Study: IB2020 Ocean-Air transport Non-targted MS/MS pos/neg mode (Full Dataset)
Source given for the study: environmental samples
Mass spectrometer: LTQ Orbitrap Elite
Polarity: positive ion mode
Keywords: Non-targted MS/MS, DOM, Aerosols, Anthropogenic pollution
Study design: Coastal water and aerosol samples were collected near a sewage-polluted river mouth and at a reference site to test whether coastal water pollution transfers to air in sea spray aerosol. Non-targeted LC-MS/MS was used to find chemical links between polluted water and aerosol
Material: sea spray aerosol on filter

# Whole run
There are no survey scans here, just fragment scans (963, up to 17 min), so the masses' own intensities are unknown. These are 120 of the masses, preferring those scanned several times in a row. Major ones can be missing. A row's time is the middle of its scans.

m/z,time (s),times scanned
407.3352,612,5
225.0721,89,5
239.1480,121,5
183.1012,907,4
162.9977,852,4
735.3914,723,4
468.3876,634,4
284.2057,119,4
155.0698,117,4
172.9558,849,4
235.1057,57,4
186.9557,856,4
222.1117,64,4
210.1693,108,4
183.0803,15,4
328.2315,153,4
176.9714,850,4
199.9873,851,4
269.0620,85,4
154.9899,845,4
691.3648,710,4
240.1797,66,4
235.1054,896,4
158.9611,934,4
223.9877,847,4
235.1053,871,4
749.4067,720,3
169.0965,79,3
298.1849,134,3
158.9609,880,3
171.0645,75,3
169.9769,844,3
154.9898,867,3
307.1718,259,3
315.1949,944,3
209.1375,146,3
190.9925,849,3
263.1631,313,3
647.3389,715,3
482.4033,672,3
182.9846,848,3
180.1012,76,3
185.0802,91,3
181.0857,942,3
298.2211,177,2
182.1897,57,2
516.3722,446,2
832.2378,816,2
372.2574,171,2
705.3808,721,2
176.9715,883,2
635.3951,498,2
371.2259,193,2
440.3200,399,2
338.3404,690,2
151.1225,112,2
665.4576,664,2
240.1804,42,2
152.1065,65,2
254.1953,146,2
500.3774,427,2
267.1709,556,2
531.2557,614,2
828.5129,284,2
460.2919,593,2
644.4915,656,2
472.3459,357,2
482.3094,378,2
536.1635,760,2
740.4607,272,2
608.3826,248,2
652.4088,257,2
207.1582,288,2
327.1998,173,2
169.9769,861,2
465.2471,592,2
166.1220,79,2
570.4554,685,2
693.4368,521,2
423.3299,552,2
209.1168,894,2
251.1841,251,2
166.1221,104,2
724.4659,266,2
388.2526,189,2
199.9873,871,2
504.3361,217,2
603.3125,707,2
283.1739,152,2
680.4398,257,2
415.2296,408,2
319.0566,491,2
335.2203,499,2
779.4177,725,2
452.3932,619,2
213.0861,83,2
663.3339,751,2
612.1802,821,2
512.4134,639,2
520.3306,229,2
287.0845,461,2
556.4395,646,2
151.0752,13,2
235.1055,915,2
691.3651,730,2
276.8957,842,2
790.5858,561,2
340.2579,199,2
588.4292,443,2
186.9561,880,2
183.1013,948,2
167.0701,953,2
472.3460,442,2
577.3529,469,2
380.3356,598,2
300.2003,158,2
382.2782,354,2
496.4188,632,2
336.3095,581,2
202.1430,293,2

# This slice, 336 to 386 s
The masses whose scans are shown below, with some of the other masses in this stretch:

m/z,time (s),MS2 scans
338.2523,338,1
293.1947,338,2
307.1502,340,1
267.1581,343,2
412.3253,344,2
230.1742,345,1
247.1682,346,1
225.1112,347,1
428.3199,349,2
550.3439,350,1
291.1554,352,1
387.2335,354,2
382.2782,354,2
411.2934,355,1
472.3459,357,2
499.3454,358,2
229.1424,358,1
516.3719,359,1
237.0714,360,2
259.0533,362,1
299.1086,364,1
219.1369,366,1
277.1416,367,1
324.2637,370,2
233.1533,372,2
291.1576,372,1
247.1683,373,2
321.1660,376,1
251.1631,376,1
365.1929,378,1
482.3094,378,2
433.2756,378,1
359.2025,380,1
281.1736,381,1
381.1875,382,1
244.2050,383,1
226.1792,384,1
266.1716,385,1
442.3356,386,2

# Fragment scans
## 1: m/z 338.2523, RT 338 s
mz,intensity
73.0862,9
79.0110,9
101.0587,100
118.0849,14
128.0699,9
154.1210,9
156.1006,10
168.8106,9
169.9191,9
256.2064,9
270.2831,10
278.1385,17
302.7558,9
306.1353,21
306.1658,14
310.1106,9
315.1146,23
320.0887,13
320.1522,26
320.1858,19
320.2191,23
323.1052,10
Ion formula probably C16H36NO6+.

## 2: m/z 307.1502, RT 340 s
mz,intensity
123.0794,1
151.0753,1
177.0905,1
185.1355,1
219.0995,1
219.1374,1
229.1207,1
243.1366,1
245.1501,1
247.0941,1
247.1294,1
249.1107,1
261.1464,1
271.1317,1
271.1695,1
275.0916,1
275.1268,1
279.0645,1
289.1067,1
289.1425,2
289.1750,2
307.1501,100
Neutral losses: C2H4O2 to 247.1294. Ion formula probably C15H24NaO5+. The call may need more than this one scan.

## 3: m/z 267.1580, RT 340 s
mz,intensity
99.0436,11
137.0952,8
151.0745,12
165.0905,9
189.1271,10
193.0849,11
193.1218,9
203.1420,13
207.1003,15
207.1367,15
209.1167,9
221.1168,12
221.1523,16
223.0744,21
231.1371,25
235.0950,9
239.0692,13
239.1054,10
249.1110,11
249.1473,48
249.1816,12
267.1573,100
Neutral losses: H2O to 249.1473, 2 H2O to 231.1371, CH2O2 to 221.1523, C2H4O2 to 207.1367. Ion C15H23O4+, likely [M+H]+ of C15H22O4; structure open. Confidence 0.71.
Ranked candidates for C15H22O4 [M+H]+:
  CC1=COC2OC3(C)CCC4C(C)CCC1C24OO3: 16%
  Deoxyartemisinin, CC1CCC2C(C)C(=O)OC3OC4(C)CCC1C32O4: 4%
  none of these: 80%

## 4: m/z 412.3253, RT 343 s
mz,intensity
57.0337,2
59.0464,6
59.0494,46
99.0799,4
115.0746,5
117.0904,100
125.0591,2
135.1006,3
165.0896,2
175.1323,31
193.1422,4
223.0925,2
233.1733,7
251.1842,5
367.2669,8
Assigned ions: 117.0904 C6H13O2+, 59.0494 C3H7O+. Ion C20H46NO7+, likely [M+NH4]+ of C20H42O7; structure open. Confidence 0.86. Class: Organooxygen compounds.
Ranked candidates for C20H42O7 [M+NH4]+:
  CCOC(C)COC(C)COC(C)COC(C)COC(C)COC(C)CO: 34%
  CCOCC(C)OCC(C)OCC(C)OCC(C)OCC(C)OCC(C)O: 25%
  none of these: 41%

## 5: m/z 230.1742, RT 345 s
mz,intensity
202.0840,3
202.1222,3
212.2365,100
Ion formula probably C12H24NO3+.

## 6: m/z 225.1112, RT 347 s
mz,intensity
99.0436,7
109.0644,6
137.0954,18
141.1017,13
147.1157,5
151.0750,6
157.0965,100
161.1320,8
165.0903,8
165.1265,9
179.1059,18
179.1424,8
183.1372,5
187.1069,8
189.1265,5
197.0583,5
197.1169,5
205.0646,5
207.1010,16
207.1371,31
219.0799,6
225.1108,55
Neutral losses: H2O to 207.1010, CH2O2 to 179.1059. Peaks explained: 207.1010 C12H15O3+, 179.1059 C11H15O2+, 165.0903 C10H13O2+, 137.0954 C9H13O+. Ion formula probably C12H17O4+.

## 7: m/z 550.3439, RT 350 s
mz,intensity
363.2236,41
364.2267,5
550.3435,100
Ion formula probably C27H49N3NaO7+. Confidence 0.67.

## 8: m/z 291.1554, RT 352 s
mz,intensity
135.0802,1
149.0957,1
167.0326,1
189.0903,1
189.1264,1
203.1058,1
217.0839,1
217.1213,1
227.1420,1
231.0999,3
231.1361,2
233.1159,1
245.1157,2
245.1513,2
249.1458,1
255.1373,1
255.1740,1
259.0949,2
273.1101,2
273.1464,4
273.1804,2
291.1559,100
Neutral losses: C2H2O to 249.1458. Fragment formulas: 249.1458 C13H22NaO3+, 231.1361 C15H19O2+, 189.0903 C12H13O2+. Ion formula probably C15H24NaO4+.

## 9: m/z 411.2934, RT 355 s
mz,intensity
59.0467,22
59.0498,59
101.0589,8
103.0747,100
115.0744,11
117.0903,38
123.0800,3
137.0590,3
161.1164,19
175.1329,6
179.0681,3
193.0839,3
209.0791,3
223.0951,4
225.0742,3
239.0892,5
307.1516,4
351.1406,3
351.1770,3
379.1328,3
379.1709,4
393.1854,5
Assigned ions: 103.0747 C5H11O2+, 59.0498 C3H7O+. Ion C20H43O8+, likely [M+H]+ of C20H42O8; structure open. Confidence 0.90.

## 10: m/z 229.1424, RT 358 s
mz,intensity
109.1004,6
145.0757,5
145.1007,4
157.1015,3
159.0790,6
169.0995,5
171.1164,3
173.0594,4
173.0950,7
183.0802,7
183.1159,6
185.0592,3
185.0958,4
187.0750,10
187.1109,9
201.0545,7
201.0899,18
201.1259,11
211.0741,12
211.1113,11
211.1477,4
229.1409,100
The ion is C12H21O4+. This scan alone may not settle the call.

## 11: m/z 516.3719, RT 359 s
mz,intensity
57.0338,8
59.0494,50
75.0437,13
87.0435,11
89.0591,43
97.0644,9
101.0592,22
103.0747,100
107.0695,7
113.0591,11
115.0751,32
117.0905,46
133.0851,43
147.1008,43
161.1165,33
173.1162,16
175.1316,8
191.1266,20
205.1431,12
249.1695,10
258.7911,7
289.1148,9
Ion C24H54NO10+, likely [M+NH4]+ of C24H50O10; structure open. Confidence 0.91. Class: Organooxygen compounds. This scan alone may not settle the call.
Ranked candidates for C24H50O10 [M+NH4]+:
  CCCCCCOCCOCCOCCOCCOCCOCCOCCOCCOCCO: 21%
  none of these: 79%

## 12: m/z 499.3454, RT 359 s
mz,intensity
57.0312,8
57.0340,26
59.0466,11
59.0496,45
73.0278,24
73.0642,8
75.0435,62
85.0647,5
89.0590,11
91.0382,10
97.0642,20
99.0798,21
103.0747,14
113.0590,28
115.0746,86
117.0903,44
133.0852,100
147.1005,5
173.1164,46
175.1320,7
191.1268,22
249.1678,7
Elutes with scan 11, and together they fit one molecule, C24H50O10, as [M+NH4]+ there and [M+H]+ here. That would make the ion C24H51O10+.

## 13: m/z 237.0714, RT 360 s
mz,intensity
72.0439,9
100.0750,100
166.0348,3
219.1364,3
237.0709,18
Formula candidates: C8H17N2O2S2+, score 0.54. Top candidate: [M+H]+ of C8H16N2O2S2. Under C8H17N2O2S2+: assigned product ions: 100.0750 C5H10NO+, 72.0439 C3H6NO+. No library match.

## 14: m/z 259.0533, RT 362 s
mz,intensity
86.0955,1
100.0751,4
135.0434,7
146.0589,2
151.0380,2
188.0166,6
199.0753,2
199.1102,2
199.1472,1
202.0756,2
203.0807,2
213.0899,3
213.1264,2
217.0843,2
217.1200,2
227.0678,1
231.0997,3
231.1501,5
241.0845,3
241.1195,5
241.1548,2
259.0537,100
Low-mass fragments fit 146.0589 C9H8NO+. Formula: undetermined. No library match.

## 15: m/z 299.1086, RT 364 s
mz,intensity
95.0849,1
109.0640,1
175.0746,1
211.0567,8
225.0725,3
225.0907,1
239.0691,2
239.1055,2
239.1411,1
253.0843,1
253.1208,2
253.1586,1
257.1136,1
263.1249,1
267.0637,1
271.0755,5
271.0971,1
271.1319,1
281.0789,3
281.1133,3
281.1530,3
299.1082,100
Peaks explained: 225.0725 C9H14NaO5+, 211.0567 C8H12NaO5+, 95.0849 C7H11+. [M+Na]+ of C12H20O7; best candidate, uncertain: Triethyl citrate, CCOC(=O)CC(O)(CC(=O)OCC)C(=O)OCC.

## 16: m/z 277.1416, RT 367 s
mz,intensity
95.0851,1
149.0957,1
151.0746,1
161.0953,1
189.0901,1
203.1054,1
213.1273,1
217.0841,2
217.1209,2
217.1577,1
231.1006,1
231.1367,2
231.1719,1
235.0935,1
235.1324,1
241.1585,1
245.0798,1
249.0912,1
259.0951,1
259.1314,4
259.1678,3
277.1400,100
Neutral losses: H2O to 259.1314, CH2O2 to 231.1367, C2H6O to 231.1006, C2H4O2 to 217.1209. Low-mass fragments fit 151.0746 C9H11O2+, 149.0957 C10H13O+, 95.0851 C7H11+. Formula: undetermined. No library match.

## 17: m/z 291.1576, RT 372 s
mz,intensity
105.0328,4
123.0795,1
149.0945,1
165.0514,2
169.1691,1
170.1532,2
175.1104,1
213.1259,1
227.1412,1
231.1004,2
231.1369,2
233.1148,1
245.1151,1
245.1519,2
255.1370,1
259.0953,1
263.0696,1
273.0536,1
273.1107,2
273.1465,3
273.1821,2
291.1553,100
Neutral losses: H2O to 273.1465, CH2O2 to 245.1519, C2H6O to 245.1151, C2H4O2 to 231.1369. Low-mass fragments fit 170.1532 C10H20NO+, 169.1691 C10H21N2+, 123.0795 C8H11O+. Formula: undetermined. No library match.

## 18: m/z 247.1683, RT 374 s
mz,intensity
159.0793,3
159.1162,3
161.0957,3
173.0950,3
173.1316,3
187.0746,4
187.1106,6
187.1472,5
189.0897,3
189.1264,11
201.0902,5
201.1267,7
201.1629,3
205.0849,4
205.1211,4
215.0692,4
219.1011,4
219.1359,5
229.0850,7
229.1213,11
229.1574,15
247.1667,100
Fragment formulas: 229.1574 C16H21O+, 201.1267 C14H17O+, 189.1264 C13H17O+. The ion is C16H23O2+. Confidence 0.99.

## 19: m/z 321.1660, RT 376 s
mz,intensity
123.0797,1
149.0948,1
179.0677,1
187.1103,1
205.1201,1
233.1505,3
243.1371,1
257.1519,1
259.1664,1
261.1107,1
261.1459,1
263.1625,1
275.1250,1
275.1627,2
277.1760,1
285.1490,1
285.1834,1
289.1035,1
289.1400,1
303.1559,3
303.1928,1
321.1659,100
Ion C16H26NaO5+, likely [M+Na]+ of C16H26O5; structure open. Confidence 0.94.

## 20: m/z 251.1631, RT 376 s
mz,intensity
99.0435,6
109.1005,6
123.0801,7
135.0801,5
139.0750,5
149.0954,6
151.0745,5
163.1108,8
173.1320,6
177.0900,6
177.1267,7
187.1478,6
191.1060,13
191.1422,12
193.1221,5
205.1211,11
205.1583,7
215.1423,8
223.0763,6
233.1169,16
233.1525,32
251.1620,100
Assigned ions: 233.1525 C15H21O2+, 205.1211 C13H17O2+, 191.1422 C13H19O+, 191.1060 C12H15O2+. Ion C15H23O3+, likely [M+H]+ of C15H22O3; structure open. Confidence 0.90.

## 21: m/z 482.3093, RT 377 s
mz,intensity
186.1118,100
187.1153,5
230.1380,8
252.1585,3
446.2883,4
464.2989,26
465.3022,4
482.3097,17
Assigned ions: 464.2989 C26H42NO6+, 230.1380 C11H20NO4+, 186.1118 C9H16NO3+. The ion is C26H44NO7+. Confidence 0.99.

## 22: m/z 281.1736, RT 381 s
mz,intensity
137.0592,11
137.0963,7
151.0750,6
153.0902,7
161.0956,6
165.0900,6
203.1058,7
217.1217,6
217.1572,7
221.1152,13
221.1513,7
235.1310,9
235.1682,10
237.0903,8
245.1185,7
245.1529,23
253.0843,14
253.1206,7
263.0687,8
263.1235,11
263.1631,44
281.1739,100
The ion is C16H25O4+. Confidence 0.99.

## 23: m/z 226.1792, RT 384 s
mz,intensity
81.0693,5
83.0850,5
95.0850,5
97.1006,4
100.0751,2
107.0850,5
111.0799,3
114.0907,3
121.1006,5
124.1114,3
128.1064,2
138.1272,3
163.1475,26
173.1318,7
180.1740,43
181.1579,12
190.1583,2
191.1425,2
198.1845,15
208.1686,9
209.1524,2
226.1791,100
The ion is C13H24NO2+. Confidence 1.00.

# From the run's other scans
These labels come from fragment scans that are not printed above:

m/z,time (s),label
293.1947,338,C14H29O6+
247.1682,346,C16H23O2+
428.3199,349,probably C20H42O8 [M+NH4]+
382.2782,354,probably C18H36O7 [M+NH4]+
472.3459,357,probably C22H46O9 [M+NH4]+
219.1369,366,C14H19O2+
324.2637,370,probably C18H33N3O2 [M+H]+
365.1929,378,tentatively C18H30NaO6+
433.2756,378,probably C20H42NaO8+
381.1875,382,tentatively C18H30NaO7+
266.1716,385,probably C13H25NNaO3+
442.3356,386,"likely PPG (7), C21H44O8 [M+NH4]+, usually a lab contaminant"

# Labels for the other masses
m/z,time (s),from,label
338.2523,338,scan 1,tentatively C16H36NO6+
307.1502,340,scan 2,tentatively C15H24NaO5+
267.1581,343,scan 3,probably C15H22O4 [M+H]+
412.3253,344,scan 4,probably C20H42O7 [M+NH4]+
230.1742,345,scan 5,tentatively C12H24NO3+
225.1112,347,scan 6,tentatively C12H17O4+
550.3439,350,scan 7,tentatively C27H49N3NaO7+
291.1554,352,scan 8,tentatively C15H24NaO4+
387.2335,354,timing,probably [M+Na]+ of the molecule that gives 382.2782 (C18H36O7)
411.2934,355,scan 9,probably C20H42O8 [M+H]+
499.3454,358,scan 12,probably C24H50O10 [M+H]+
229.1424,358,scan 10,probably C12H21O4+
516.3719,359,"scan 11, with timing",probably [M+NH4]+ of the molecule that gives 499.3454 (C24H50O10)
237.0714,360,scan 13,not assigned
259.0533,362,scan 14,not assigned
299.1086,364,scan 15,"tentatively Triethyl citrate, C12H20O7 [M+Na]+, usually a lab contaminant"
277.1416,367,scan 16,not assigned
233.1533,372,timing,probably [M+H-H2O]+ of the molecule that gives 251.1631 (C15H22O3)
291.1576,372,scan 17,not assigned
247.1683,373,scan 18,C16H23O2+
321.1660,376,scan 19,probably C16H26O5 [M+Na]+
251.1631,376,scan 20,probably C15H22O3 [M+H]+
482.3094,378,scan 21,C26H44NO7+
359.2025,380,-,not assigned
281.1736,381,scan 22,C16H25O4+
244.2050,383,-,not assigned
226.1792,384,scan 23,C13H24NO2+

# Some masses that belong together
- At 354 s, 2 masses probably come from one molecule, C18H36O7: 382.2782 [M+NH4]+ and 387.2335 [M+Na]+.
- At 358 s, 2 masses probably come from one molecule, C24H50O10: 499.3454 [M+H]+ and 516.3719 [M+NH4]+.
- At 376 s, 2 masses probably come from one molecule, C15H22O3: 251.1631 [M+H]+ and 233.1533 [M+H-H2O]+.